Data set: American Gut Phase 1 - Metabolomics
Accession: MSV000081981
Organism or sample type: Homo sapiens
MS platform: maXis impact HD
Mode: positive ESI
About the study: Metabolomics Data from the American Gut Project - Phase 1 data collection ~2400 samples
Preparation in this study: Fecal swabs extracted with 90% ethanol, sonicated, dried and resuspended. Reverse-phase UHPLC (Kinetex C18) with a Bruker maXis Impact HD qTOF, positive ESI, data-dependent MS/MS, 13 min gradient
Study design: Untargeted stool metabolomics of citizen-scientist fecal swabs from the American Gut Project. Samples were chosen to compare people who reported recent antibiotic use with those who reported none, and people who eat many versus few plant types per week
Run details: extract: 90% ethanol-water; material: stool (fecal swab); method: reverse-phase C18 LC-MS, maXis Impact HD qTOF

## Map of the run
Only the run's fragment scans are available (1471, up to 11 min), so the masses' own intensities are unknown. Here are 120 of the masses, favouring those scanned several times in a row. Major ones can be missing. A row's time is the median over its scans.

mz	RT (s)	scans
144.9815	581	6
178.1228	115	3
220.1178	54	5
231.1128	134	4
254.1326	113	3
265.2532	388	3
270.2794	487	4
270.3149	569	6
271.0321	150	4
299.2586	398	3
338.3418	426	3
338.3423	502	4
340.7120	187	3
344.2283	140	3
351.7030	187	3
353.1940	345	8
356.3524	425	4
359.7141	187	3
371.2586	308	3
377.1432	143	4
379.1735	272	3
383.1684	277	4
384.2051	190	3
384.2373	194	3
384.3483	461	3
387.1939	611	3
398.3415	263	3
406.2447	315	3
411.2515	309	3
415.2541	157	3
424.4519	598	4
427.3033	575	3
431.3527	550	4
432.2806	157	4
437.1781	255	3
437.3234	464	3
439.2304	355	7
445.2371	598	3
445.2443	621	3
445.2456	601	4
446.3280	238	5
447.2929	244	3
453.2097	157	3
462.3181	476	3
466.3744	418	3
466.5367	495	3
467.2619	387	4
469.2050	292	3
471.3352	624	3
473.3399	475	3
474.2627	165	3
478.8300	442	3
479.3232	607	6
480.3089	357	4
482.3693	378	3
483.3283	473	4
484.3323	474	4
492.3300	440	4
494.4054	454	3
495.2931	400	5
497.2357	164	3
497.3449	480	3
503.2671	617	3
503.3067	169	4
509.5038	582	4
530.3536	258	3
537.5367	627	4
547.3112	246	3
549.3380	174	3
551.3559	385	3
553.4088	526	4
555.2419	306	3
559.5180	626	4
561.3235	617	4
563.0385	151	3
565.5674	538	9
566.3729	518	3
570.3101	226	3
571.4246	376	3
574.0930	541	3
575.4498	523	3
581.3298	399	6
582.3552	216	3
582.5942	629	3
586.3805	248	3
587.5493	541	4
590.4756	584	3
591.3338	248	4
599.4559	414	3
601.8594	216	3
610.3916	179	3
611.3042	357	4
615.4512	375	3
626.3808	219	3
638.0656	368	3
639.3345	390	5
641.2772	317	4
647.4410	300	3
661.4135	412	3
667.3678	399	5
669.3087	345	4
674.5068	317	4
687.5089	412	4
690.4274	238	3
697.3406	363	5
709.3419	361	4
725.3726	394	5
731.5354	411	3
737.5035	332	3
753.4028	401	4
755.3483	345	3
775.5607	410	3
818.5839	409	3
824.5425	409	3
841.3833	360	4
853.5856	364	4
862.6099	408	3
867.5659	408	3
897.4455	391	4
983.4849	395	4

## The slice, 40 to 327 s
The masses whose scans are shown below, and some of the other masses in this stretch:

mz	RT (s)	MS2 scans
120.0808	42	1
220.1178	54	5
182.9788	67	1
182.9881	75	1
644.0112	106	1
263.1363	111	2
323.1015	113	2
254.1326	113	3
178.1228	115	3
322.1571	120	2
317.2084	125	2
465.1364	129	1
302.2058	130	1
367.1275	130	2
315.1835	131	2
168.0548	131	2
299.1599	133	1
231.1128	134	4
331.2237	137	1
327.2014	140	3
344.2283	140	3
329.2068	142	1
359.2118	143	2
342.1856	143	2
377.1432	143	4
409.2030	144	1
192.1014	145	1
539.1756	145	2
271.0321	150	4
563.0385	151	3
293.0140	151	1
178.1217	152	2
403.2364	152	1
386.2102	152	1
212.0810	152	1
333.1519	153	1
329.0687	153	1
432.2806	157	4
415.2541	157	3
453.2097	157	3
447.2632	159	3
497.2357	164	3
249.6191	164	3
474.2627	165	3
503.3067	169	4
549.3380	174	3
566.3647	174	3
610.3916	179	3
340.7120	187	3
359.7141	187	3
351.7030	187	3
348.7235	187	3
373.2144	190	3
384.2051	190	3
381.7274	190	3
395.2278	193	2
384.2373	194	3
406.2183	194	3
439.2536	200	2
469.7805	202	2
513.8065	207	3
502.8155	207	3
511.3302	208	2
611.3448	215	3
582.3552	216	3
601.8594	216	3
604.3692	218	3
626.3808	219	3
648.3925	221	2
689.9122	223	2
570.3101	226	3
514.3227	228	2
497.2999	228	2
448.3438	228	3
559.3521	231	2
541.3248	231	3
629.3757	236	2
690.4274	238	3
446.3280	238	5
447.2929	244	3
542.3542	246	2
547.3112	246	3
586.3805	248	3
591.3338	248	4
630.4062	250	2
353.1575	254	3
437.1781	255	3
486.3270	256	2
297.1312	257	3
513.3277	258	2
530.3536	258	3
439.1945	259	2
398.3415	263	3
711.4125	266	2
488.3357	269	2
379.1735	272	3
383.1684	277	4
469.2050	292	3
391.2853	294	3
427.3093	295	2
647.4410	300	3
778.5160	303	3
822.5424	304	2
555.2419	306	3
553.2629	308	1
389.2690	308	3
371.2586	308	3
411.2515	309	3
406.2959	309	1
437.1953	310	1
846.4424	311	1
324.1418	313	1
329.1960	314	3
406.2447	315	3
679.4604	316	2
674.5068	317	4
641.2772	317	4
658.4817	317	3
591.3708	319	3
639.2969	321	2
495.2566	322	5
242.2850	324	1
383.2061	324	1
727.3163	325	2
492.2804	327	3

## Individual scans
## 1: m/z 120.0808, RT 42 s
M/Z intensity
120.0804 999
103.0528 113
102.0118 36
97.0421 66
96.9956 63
Best ion formula, uncertain: C8H10N+. Possibly formed in the source.

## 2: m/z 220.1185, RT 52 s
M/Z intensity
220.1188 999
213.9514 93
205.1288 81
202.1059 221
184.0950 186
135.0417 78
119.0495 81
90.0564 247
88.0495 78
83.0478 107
Composition C9H18NO5+; not identified further.

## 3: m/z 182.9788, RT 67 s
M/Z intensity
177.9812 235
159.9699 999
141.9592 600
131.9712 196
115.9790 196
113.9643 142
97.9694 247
Reads as inorganic or metal-containing ion.

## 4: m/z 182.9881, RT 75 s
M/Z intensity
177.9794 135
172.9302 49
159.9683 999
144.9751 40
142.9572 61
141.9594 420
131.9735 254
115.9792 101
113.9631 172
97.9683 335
Reads as inorganic or metal-containing ion.

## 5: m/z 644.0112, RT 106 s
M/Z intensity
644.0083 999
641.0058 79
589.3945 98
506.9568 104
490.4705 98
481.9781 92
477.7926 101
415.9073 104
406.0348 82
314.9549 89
Reads as inorganic or metal-containing ion.

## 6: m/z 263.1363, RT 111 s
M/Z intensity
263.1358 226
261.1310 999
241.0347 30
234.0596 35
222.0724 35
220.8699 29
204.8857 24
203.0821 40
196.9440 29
Best ion formula, uncertain: C12H20N2NaO3+. Another ion of the same compound would help confirm this.

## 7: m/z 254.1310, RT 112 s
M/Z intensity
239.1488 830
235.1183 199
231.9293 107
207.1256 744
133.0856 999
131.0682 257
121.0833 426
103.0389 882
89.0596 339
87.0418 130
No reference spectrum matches. No confident formula.

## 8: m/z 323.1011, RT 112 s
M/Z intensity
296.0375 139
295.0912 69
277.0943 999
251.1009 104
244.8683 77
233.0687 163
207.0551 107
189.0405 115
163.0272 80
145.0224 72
Reads as metal adduct ion.

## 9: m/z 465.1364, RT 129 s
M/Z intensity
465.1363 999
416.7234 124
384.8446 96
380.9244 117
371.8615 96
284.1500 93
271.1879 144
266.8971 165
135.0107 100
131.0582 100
Best ion formula, uncertain: C20H26NaO11+. This scan alone may not settle the call.

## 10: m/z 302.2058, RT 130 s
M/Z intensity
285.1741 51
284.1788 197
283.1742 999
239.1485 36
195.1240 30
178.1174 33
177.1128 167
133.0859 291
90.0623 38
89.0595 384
Probably not a sample metabolite as such: magnesium adduct ion, MgC16H31O2Na+.

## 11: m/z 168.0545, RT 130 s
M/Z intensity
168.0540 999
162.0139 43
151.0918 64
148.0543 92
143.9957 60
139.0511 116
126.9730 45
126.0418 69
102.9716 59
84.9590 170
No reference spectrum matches. No confident formula.

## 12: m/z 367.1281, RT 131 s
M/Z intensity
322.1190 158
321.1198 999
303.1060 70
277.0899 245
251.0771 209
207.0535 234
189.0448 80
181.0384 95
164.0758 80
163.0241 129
Best ion formula, uncertain: C20H19N2O5+. This scan alone may not settle the call.

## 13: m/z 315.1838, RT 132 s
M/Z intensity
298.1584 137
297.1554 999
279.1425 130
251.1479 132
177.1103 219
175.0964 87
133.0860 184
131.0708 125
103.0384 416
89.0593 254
Probably not a sample metabolite as such: magnesium adduct ion, MgC15H31O3S+.

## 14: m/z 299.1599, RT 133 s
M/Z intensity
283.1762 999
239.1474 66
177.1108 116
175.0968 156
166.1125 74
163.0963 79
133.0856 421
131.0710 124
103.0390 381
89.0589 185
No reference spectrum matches. No confident formula. By mass alone: 131.0710 C6H11O3+, 103.0390 C4H7O3+, 89.0589 C4H9O2+. Commonly read as 89.0589 (polyethylene glycol unit), though other structures fit.

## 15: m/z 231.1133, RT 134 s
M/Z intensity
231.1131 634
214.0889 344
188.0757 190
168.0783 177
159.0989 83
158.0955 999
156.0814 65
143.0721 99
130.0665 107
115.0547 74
[M+H]+ of C13H14N2O2, probably Tetrahydroharman-3-carboxylic acid, CC1NC(C(=O)O)Cc2c1[nH]c1ccccc21. Likely class: Harmala alkaloids. This scan alone may not settle the call.
Structure candidates for C13H14N2O2 [M+H]+, most likely first: 80% Tetrahydroharman-3-carboxylic acid, CC1NC(C(=O)O)Cc2c1[nH]c1ccccc21 | 20% none of these

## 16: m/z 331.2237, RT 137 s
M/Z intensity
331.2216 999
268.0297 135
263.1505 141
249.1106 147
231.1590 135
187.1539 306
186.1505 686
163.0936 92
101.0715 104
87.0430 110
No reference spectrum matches. No confident formula. By mass alone: 101.0715 C4H9N2O+, 87.0430 C4H7O2+.

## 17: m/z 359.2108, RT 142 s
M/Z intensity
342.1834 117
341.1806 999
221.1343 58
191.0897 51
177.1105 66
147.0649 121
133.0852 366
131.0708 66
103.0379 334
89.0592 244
Probably not a sample metabolite as such: magnesium adduct ion, MgC17H35O4S+.

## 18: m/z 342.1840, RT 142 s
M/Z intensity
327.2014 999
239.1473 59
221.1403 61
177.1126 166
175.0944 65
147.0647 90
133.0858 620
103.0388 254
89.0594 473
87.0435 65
Probably not a sample metabolite as such: magnesium adduct ion, MgC18H28N3S+.

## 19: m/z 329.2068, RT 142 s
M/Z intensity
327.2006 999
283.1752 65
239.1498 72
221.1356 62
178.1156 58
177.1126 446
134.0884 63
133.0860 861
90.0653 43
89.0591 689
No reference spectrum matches. No confident formula. By mass alone: 133.0860 C6H13O3+, 89.0591 C4H9O2+. Commonly read as 133.0860 (polyethylene glycol unit), 89.0591 (polyethylene glycol unit), though other structures fit.

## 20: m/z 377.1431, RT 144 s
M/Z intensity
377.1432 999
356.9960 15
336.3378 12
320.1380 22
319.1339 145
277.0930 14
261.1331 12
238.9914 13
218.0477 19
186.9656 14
Best ion formula, uncertain: C14H26NaO10+. This scan alone may not settle the call.

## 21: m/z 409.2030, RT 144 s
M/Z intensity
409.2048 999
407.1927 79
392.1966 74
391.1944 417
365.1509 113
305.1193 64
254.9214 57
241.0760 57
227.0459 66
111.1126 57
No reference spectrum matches. Tentative formulas, best first: C23H26FN4O2+ 0.39.

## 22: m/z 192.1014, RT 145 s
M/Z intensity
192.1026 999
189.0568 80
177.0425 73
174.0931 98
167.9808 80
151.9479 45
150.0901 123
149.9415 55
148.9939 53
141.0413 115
Best ion formula, uncertain: C11H14NO2+.

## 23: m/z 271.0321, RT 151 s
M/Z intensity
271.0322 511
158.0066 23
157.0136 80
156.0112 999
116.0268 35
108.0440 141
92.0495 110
Neutral formula C9H10N4O2S2 ([M+H]+); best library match sulfamethizole, SMILES Cc1nnc(NS(=O)(=O)c2ccc(N)cc2)s1. Class: Benzenoids > Benzene and substituted derivatives.

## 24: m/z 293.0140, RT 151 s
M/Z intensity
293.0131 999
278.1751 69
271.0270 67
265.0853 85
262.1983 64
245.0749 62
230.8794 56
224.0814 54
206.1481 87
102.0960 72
Comes out with scan 23, and together they fit one molecule, C9H10N4O2S2, as [M+H]+ there and [M+Na]+ here. That would make the ion C9H10N4NaO2S2+.

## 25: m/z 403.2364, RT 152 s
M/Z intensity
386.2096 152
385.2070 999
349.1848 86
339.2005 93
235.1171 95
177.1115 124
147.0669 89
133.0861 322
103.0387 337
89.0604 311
Probably not a sample metabolite as such: magnesium adduct ion, MgC14H36N4O6Na+.

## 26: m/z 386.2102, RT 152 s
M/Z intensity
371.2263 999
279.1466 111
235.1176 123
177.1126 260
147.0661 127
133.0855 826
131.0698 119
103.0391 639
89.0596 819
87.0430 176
Probably not a sample metabolite as such: magnesium adduct ion, MgC13H34N2O9+.

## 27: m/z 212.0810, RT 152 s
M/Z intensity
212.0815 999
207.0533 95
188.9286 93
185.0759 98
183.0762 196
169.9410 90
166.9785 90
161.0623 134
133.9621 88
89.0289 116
Best ion formula, uncertain: C12H10N3O+. This scan alone may not settle the call.

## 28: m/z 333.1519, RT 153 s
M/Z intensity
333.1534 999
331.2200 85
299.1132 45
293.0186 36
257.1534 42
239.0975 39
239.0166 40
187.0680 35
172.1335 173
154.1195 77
Composition C13H26NaO8+; not identified further. Another ion of the same compound would help confirm this.

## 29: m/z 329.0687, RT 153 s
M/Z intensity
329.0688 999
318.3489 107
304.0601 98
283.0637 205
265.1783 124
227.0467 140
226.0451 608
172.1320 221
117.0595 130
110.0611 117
Best ion formula, uncertain: C15H13N4O3S+. This scan alone may not settle the call.

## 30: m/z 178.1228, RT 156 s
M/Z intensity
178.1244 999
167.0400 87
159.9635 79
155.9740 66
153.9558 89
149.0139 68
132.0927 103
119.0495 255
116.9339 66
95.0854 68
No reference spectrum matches. No confident formula. Losses from the precursor: C3H9N to 119.0495. By mass alone: 95.0854 C7H11+.

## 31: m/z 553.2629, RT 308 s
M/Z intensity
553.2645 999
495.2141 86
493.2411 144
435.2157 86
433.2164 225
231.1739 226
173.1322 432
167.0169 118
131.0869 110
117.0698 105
Composition C26H42NaO11+; not identified further. This scan alone may not settle the call.

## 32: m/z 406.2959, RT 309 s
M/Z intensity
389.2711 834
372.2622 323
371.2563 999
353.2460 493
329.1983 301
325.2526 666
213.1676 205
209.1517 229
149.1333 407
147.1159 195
Likely formula C24H36O4 ([M+NH4]+, ion C24H40NO4+).

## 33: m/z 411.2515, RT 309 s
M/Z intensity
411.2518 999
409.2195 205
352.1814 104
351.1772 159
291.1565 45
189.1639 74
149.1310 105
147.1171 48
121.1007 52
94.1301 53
Elutes with scan 32, and the two masses fit one molecule, C24H36O4, as [M+NH4]+ there and [M+Na]+ here. The ion is then C24H36NaO4+.

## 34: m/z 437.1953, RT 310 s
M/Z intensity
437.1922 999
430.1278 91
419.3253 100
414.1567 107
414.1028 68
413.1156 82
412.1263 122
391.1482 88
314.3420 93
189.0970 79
Best ion formula, uncertain: C24H30NaO6+. This scan alone may not settle the call.

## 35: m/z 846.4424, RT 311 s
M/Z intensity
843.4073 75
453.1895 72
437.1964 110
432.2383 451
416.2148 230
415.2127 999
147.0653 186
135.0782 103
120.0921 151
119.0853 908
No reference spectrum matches. No confident formula. By mass alone: 119.0853 C9H11+.

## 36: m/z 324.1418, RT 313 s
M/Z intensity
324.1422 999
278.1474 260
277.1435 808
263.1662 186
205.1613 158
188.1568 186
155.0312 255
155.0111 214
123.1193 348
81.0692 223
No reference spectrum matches. No confident formula. By mass alone: 81.0692 C6H9+.

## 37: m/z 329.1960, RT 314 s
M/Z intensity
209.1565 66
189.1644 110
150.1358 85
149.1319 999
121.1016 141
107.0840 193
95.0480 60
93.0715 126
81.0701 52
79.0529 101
Composition C17H29O6+; not identified further. This scan alone may not settle the call.

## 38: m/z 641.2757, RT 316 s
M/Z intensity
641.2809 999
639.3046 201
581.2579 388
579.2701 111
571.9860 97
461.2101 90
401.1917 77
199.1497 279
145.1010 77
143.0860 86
Best ion formula, uncertain: C29H46NaO14+. This scan alone may not settle the call.

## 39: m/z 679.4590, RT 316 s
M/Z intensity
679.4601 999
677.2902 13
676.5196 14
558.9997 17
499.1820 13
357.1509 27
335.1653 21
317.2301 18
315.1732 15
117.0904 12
Best ion formula, uncertain: C33H68NaO12+. Another ion of the same compound would help confirm this.

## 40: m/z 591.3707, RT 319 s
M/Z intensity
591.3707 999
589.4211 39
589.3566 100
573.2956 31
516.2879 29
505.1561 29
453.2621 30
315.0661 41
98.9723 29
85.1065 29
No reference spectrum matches. No confident formula.

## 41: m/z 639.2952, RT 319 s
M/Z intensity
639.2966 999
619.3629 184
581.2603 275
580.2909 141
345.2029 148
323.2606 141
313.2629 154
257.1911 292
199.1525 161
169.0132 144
Best ion formula, uncertain: C30H48NaO13+. This scan alone may not settle the call.

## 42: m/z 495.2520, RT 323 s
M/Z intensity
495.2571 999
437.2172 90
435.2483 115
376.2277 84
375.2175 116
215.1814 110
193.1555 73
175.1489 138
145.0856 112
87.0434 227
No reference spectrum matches. No confident formula. By mass alone: 87.0434 C4H7O2+.

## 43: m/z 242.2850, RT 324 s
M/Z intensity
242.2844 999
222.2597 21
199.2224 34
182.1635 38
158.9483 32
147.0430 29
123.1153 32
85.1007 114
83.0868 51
Composition C16H36N+; not identified further.

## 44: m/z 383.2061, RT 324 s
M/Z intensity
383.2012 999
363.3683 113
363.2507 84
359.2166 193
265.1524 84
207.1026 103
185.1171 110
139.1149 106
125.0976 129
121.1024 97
Best ion formula, uncertain: C18H32NaO7+. This scan alone may not settle the call.

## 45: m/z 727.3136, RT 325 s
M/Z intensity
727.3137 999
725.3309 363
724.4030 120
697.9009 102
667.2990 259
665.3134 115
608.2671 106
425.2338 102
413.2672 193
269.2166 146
Best ion formula, uncertain: C33H52NaO16+. This scan alone may not settle the call.

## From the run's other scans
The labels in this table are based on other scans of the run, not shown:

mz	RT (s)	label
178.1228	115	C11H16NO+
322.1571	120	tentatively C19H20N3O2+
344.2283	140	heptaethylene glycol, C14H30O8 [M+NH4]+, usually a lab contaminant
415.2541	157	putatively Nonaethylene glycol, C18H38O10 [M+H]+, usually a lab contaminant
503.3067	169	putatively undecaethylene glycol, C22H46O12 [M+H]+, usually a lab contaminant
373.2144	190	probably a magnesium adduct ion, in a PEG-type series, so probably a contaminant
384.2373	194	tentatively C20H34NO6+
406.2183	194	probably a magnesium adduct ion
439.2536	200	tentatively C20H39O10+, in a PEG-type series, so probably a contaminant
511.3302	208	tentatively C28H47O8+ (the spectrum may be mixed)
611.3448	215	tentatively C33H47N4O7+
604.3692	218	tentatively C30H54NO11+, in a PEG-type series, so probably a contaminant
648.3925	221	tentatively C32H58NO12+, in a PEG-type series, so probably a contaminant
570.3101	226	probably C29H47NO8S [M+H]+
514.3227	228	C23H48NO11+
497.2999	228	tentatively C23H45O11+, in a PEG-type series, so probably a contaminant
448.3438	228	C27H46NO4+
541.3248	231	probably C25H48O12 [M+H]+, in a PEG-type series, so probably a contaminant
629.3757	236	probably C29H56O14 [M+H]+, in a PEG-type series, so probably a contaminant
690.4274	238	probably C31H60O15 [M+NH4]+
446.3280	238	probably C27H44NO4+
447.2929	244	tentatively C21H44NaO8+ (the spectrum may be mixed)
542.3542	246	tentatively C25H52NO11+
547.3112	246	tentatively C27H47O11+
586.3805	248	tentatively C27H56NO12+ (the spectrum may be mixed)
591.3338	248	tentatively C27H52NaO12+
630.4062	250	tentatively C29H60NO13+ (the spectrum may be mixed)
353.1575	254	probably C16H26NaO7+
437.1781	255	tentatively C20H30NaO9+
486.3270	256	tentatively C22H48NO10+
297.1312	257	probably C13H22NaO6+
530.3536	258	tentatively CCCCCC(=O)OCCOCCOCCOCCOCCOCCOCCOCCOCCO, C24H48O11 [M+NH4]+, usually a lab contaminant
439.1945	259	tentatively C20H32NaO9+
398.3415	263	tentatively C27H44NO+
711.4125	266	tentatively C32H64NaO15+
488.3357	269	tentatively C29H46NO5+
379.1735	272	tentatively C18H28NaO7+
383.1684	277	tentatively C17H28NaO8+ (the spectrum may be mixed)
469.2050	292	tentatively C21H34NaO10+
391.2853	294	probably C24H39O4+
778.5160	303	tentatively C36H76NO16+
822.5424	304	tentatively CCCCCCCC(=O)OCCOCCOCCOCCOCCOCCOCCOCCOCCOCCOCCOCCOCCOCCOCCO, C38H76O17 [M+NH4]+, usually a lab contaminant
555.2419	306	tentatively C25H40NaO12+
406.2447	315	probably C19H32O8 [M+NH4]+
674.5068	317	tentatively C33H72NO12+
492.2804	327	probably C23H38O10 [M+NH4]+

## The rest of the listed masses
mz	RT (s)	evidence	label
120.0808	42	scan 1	tentatively C8H10N+
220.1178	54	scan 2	probably C9H18NO5+
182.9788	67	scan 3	probably an inorganic or metal-containing ion
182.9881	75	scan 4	probably an inorganic or metal-containing ion
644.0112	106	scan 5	probably an inorganic or metal-containing ion
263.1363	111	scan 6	tentatively C12H20N2NaO3+
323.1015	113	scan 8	probably a metal adduct ion
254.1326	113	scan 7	no label
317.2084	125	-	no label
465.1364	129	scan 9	tentatively C20H26NaO11+
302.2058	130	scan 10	probably a magnesium adduct ion
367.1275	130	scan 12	tentatively C20H19N2O5+
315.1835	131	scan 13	probably a magnesium adduct ion, in a PEG-type series, so probably a contaminant
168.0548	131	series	probably a PEG-type polymer or detergent, in a series with steps of C2H4O
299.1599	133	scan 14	no label
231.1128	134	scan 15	likely Tetrahydroharman-3-carboxylic acid, C13H14N2O2 [M+H]+
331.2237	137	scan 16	no label
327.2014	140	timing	probably [M+H]+ of the molecule that gives 344.2283 (heptaethylene glycol), usually a lab contaminant
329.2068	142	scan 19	no label
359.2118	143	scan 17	probably a magnesium adduct ion, in a PEG-type series, so probably a contaminant
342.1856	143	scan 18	probably a magnesium adduct ion, in a PEG-type series, so probably a contaminant
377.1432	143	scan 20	tentatively C14H26NaO10+
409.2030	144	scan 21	no label
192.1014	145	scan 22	tentatively C11H14NO2+
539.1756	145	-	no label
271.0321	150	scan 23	putatively sulfamethizole, C9H10N4O2S2 [M+H]+, often an added standard
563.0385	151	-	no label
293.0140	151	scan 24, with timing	probably [M+Na]+ of the molecule that gives 271.0321 (putatively sulfamethizole), often an added standard
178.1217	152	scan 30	no label
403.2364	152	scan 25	probably a magnesium adduct ion, in a PEG-type series, so probably a contaminant
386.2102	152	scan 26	probably a magnesium adduct ion, in a PEG-type series, so probably a contaminant
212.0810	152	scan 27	tentatively C12H10N3O+
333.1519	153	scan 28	probably C13H26NaO8+
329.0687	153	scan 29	tentatively C15H13N4O3S+
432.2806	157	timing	probably [M+NH4]+ of the molecule that gives 415.2541 (putatively Nonaethylene glycol), usually a lab contaminant
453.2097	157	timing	probably [M+K]+ of the molecule that gives 415.2541 (putatively Nonaethylene glycol), usually a lab contaminant
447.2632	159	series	probably a PEG-type polymer or detergent, in a series with steps of C2H4O
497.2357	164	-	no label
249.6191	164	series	probably a PEG-type polymer or detergent, in a series with steps of C2H4O
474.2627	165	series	probably a PEG-type polymer or detergent, in a series with steps of C2H4O
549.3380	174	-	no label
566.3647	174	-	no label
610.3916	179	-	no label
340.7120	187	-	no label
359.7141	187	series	probably a PEG-type polymer or detergent, in a series with steps of C2H4O
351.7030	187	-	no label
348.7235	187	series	probably a PEG-type polymer or detergent, in a series with steps of C2H4O
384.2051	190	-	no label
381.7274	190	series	probably a PEG-type polymer or detergent, in a series with steps of C2H4O
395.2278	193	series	probably a PEG-type polymer or detergent, in a series with steps of C2H4O
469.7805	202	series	probably a PEG-type polymer or detergent, in a series with steps of C2H4O
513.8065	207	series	probably a PEG-type polymer or detergent, in a series with steps of C2H4O
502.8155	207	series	probably a PEG-type polymer or detergent, in a series with steps of C2H4O
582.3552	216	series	probably a PEG-type polymer or detergent, in a series with steps of C2H4O
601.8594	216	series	probably a PEG-type polymer or detergent, in a series with steps of C2H4O
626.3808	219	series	probably a PEG-type polymer or detergent, in a series with steps of C2H4O
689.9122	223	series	probably a PEG-type polymer or detergent, in a series with steps of C2H4O
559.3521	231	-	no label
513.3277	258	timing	probably [M+H]+ of the molecule that gives 530.3536 (tentatively CCCCCC(=O)OCCOCCOCCOCCOCCOCCOCCOCCOCCO), usually a lab contaminant
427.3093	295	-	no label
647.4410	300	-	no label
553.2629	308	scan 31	probably C26H42NaO11+
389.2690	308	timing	probably [M+H]+ of the molecule that gives 406.2959 (C24H36O4)
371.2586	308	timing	probably [M+H-H2O]+ of the molecule that gives 406.2959 (C24H36O4)
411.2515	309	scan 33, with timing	probably [M+Na]+ of the molecule that gives 406.2959 (C24H36O4)
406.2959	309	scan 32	probably C24H36O4 [M+NH4]+
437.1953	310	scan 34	tentatively C24H30NaO6+
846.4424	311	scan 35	no label
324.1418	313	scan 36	no label
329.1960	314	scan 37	probably C17H29O6+
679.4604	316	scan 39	tentatively C33H68NaO12+
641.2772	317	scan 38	tentatively C29H46NaO14+
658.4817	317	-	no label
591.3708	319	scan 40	no label
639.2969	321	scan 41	tentatively C30H48NaO13+
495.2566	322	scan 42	no label
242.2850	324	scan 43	probably C16H36N+
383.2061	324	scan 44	tentatively C18H32NaO7+
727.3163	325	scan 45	tentatively C33H52NaO16+

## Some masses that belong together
- At 140 s, 2 masses probably come from one molecule, heptaethylene glycol (C14H30O8), usually a lab contaminant: 344.2283 [M+NH4]+ and 327.2014 [M+H]+.
- At 150 s, 2 masses probably come from one molecule, putatively sulfamethizole (C9H10N4O2S2), often an added standard: 271.0321 [M+H]+ and 293.0140 [M+Na]+.
- At 157 s, 3 masses probably come from one molecule, putatively Nonaethylene glycol (C18H38O10), usually a lab contaminant: 415.2541 [M+H]+, 432.2806 [M+NH4]+ and 453.2097 [M+K]+.
- At 258 s, 2 masses probably come from one molecule, tentatively CCCCCC(=O)OCCOCCOCCOCCOCCOCCOCCOCCOCCO (C24H48O11), usually a lab contaminant: 530.3536 [M+NH4]+ and 513.3277 [M+H]+.
- At 309 s, 4 masses probably come from one molecule, C24H36O4: 406.2959 [M+NH4]+, 389.2690 [M+H]+, 411.2515 [M+Na]+ and 371.2586 [M+H-H2O]+.